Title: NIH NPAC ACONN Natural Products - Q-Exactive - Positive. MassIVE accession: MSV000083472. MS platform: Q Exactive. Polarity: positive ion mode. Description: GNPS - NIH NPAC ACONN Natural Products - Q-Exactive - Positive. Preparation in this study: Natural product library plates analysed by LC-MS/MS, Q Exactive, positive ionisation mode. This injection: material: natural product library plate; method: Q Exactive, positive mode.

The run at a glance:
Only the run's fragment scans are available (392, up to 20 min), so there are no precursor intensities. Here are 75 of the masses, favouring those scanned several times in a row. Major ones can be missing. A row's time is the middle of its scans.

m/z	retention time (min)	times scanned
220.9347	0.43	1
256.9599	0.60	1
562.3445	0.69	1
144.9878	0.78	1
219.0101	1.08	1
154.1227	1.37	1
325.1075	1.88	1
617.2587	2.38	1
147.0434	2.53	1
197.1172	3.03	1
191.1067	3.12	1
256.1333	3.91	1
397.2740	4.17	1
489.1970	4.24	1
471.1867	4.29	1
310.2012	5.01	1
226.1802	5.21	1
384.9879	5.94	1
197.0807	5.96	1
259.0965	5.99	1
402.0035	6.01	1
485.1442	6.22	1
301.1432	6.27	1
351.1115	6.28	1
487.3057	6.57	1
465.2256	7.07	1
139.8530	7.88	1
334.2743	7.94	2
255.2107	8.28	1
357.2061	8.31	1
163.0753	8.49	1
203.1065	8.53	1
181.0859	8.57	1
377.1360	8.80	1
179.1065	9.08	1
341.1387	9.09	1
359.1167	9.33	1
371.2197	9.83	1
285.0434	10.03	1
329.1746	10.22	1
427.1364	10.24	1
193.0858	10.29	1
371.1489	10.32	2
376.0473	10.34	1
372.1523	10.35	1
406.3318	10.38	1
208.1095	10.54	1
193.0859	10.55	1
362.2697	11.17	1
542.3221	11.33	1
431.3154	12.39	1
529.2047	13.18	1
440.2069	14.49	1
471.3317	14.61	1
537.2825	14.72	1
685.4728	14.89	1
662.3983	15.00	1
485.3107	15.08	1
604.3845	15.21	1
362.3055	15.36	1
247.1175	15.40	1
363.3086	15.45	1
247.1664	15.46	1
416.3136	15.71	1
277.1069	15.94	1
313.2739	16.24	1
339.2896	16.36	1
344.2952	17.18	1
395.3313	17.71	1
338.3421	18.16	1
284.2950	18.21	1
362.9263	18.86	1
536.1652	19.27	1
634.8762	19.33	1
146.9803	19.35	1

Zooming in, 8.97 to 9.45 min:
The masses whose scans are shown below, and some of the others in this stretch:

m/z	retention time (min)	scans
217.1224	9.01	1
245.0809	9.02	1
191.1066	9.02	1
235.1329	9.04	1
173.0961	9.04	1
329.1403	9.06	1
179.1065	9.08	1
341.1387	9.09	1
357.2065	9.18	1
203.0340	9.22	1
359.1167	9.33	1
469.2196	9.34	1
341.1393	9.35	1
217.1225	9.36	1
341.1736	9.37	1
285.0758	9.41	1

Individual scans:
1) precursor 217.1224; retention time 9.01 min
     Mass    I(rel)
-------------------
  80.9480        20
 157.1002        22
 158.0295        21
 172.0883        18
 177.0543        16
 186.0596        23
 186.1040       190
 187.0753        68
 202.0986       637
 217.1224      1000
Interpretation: Composition C14H17O2+; not identified further.
Peak assignments: 186.1040: C13H14O+• | 187.0753: C12H11O2+ | 202.0986: C13H14O2+• | 217.1224: C14H17O2+ precursor

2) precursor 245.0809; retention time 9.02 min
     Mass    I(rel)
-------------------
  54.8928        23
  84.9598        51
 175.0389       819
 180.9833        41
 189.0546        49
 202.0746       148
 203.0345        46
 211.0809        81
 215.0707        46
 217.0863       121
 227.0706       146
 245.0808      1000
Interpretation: C14H13O4+; most likely C14H12O4 as [M+H]+. No structure assigned.
Peak assignments: 175.0389: C10H7O3+ | 189.0546: C11H9O3+ | 203.0345: C11H7O4+ | 215.0707: C13H11O3+ | 217.0863: C13H13O3+ | 227.0706: C14H11O3+ | 245.0808: C14H13O4+ precursor

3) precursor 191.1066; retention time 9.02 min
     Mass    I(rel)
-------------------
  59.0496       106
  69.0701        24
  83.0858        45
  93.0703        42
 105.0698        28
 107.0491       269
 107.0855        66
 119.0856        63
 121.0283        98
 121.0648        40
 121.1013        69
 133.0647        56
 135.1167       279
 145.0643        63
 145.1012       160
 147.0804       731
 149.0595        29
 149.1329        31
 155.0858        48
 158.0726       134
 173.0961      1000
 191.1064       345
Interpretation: Composition C12H15O2+; not identified further.
Peak assignments: 59.0496: C3H7O+ | 83.0858: C6H11+ | 93.0703: C7H9+ | 107.0491: C7H7O+ | 107.0855: C8H11+ | 119.0856: C9H11+ | 121.0283: C7H5O2+ | 121.0648: C8H9O+ | 121.1013: C9H13+ | 133.0647: C9H9O+ | 135.1167: C10H15+ | 145.0643: C10H9O+ | 145.1012: C11H13+ | 147.0804: C10H11O+ | 155.0858: C12H11+ | 158.0726: C11H10O+• | 173.0961: C12H13O+ | 191.1064: C12H15O2+ precursor

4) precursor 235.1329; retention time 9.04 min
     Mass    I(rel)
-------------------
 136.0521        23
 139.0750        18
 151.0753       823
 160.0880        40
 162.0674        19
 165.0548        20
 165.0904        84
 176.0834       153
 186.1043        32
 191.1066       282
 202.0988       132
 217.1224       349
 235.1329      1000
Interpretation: Composition C14H19O3+; not identified further.
Peak assignments: 151.0753: C9H11O2+ | 165.0904: C10H13O2+ | 176.0834: C11H12O2+• | 191.1066: C12H15O2+ | 202.0988: C13H14O2+• | 217.1224: C14H17O2+ | 235.1329: C14H19O3+ precursor

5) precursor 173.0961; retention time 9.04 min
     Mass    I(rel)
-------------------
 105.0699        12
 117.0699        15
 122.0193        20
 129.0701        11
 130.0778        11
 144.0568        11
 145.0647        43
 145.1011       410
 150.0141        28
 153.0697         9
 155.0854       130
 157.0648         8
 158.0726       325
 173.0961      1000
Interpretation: Composition C12H13O+; not identified further.
Peak assignments: 145.0647: C10H9O+ | 145.1011: C11H13+ | 155.0854: C12H11+ | 158.0726: C11H10O+• | 173.0961: C12H13O+ precursor

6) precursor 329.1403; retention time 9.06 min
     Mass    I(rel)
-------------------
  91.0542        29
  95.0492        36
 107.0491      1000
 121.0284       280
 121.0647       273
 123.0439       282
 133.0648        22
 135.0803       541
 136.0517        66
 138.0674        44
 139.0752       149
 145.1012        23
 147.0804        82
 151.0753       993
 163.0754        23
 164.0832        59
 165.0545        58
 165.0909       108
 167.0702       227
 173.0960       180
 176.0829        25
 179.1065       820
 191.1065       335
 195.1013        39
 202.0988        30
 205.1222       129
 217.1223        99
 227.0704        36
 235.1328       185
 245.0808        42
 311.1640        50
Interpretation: Low-mass fragments fit 151.0753 C9H11O2+, 135.0803 C9H11O+, 123.0439 C7H7O2+, 121.0647 C8H9O+, 107.0491 C7H7O+. Formula: undetermined. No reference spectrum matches.

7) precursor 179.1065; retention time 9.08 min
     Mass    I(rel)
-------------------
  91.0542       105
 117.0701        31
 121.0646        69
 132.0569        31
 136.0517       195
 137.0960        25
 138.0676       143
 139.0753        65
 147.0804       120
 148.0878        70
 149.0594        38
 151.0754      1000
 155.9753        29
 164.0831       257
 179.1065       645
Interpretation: Composition C11H15O2+; not identified further.
Peak assignments: 91.0542: C7H7+ | 121.0646: C8H9O+ | 136.0517: C8H8O2+• | 138.0676: C8H10O2+• | 139.0753: C8H11O2+ | 147.0804: C10H11O+ | 151.0754: C9H11O2+ | 164.0831: C10H12O2+• | 179.1065: C11H15O2+ precursor

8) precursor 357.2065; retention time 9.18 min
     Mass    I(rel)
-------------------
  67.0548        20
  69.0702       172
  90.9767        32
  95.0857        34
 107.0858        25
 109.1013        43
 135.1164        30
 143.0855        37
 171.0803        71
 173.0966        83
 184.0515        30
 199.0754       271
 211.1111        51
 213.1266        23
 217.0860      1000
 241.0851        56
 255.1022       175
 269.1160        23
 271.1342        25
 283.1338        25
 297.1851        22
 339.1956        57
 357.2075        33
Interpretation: Composition C22H29O4+; not identified further.
Peak assignments: 69.0702: C5H9+ | 109.1013: C8H13+ | 171.0803: C12H11O+ | 173.0966: C12H13O+ | 199.0754: C13H11O2+ | 211.1111: C15H15O+ | 217.0860: C13H13O3+ | 241.0851: C15H13O3+ | 255.1022: C16H15O3+ | 339.1956: C22H27O3+ | 357.2075: C22H29O4+ precursor

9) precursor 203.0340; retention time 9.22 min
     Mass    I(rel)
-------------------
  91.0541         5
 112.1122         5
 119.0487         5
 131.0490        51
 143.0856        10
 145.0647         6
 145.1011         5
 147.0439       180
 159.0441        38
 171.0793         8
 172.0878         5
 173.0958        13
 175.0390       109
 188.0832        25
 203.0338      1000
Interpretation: C11H7O4+; most likely C11H6O4 as [M+H]+. No structure assigned.
Peak assignments: 131.0490: C9H7O+ | 147.0439: C9H7O2+ | 159.0441: C10H7O2+ | 175.0390: C10H7O3+ | 203.0338: C11H7O4+ precursor

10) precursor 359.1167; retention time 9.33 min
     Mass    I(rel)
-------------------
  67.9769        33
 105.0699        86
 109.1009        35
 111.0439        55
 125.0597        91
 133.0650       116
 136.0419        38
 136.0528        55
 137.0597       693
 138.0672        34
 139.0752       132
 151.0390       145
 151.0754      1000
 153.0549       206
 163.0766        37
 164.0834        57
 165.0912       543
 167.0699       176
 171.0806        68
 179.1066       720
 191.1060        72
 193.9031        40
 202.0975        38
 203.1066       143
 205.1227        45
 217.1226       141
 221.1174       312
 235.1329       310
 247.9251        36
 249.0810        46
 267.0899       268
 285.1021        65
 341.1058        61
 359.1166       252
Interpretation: Formula candidates: C16H21ClFN2O4+, score 0.63; C16H23O7S+, score 0.33. Top candidate: [M+H]+ of C16H20ClFN2O4. Under C16H21ClFN2O4+: peaks explained: 341.1058 C16H19ClFN2O3+, 249.0810 C10H15ClFN2O2+, 235.1329 C14H19O3+, 203.1066 C13H15O2+, 191.1060 C12H15O2+, 179.1066 C11H15O2+, 167.0699 C9H11O3+, 164.0834 C7H15ClNO+, 151.0754 C9H11O2+, 151.0390 C8H7O3+, 139.0752 C8H11O2+, 137.0597 C8H9O2+, 136.0528 C5H11ClNO+, 125.0597 C7H9O2+, 111.0439 C6H7O2+, 105.0699 C8H9+. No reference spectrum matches.

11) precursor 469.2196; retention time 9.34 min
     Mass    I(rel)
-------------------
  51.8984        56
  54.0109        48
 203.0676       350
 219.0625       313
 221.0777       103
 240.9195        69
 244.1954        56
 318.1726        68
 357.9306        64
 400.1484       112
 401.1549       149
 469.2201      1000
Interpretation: Tentative composition C25H34NaO7+.
Candidates for C25H34O7 [M+Na]+, with the chance of each: CCOC(=O)C(OC1OC2OC3(C)CCC4C(C)CCC(C1C)C24OO3)c1ccccc1 (0.16) | COC(=O)CCc1ccc(OC2OC3OC4(C)CCC5C(C)CCC(C2C)C35OO4)cc1 (0.06) | COC(=O)C(C)c1ccc(OC2OC3OC4(C)CCC5C(C)CCC(C2C)C35OO4)cc1 (0.05) | not listed (0.73)
Peak assignments: 203.0676: C10H12NaO3+ | 219.0625: C10H12NaO4+ | 221.0777: C10H14NaO4+ | 400.1484: C20H25NaO7+• | 469.2201: C25H34NaO7+ precursor

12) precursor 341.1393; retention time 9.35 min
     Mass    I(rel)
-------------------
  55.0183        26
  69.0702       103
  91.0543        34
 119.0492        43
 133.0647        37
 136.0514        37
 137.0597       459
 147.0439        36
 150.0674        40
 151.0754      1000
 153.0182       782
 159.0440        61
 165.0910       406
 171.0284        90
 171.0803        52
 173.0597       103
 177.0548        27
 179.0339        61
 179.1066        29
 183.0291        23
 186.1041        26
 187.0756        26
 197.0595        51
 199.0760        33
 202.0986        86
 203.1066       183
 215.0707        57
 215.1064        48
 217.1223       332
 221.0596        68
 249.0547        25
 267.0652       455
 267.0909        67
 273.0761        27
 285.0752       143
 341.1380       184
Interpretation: [M+H]+ of C20H20O5; probably CC(C)=CCc1cc(C2CC(=O)c3c(O)cc(O)cc3O2)ccc1O or a near isomer.
Peak assignments: 69.0702: C5H9+ | 119.0492: C8H7O+ | 137.0597: C8H9O2+ | 151.0754: C9H11O2+ | 153.0182: C7H5O4+ | 159.0440: C10H7O2+ | 165.0910: C10H13O2+ | 171.0284: C7H7O5+ | 171.0803: C12H11O+ | 173.0597: C11H9O2+ | 179.0339: C9H7O4+ | 197.0595: C13H9O2+ | 203.1066: C13H15O2+ | 215.0707: C13H11O3+ | 215.1064: C14H15O2+ | 217.1223: C14H17O2+ | 221.0596: C15H9O2+ | 267.0652: C16H11O4+ | 285.0752: C16H13O5+ | 341.1380: C20H21O5+ precursor

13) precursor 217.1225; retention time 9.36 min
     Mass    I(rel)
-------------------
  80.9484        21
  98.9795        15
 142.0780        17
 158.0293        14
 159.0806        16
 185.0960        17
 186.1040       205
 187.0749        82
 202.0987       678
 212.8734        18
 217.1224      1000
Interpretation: Composition C14H17O2+; not identified further.
Peak assignments: 186.1040: C13H14O+• | 187.0749: C12H11O2+ | 202.0987: C13H14O2+• | 217.1224: C14H17O2+ precursor

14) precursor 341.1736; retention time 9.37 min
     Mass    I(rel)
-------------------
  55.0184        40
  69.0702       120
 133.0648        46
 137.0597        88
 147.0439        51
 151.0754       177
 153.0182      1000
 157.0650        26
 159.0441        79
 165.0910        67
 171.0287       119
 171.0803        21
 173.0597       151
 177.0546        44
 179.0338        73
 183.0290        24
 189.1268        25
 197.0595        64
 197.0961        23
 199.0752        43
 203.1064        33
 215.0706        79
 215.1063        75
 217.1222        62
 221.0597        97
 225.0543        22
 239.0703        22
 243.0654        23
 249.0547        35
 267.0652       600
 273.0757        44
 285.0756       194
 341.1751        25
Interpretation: Low-mass fragments fit 165.0910 C10H13O2+, 151.0754 C9H11O2+, 137.0597 C8H9O2+, 69.0702 C5H9+. Formula: undetermined. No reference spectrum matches.

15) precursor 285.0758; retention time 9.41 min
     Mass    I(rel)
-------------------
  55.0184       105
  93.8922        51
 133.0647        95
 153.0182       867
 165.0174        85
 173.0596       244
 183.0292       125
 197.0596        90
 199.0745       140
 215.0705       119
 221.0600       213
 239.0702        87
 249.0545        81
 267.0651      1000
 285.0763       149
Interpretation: Composition C16H13O5+; not identified further.
Peak assignments: 55.0184: C3H3O+ | 133.0647: C9H9O+ | 153.0182: C7H5O4+ | 165.0174: C8H5O4+ | 173.0596: C11H9O2+ | 183.0292: C8H7O5+ | 197.0596: C13H9O2+ | 199.0745: C13H11O2+ | 215.0705: C13H11O3+ | 221.0600: C15H9O2+ | 239.0702: C15H11O3+ | 249.0545: C16H9O3+ | 267.0651: C16H11O4+ | 285.0763: C16H13O5+ precursor

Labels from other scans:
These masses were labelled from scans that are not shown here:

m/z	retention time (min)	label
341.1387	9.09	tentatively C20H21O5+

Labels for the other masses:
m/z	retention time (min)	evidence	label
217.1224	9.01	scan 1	C14H17O2+
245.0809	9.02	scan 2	probably C14H12O4 [M+H]+
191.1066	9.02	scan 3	C12H15O2+
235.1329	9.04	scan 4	C14H19O3+
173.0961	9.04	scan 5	C12H13O+
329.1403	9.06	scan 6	no label
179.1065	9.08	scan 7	C11H15O2+
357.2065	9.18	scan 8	C22H29O4+
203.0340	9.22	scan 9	probably C11H6O4 [M+H]+
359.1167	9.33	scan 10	no label
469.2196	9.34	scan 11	tentatively C25H34NaO7+
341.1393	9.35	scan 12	likely CC(C)=CCc1cc(C2CC(=O)c3c(O)cc(O)cc3O2)ccc1O or an isomer, C20H20O5 [M+H]+
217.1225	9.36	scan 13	C14H17O2+
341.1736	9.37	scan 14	no label
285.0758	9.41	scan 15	C16H13O5+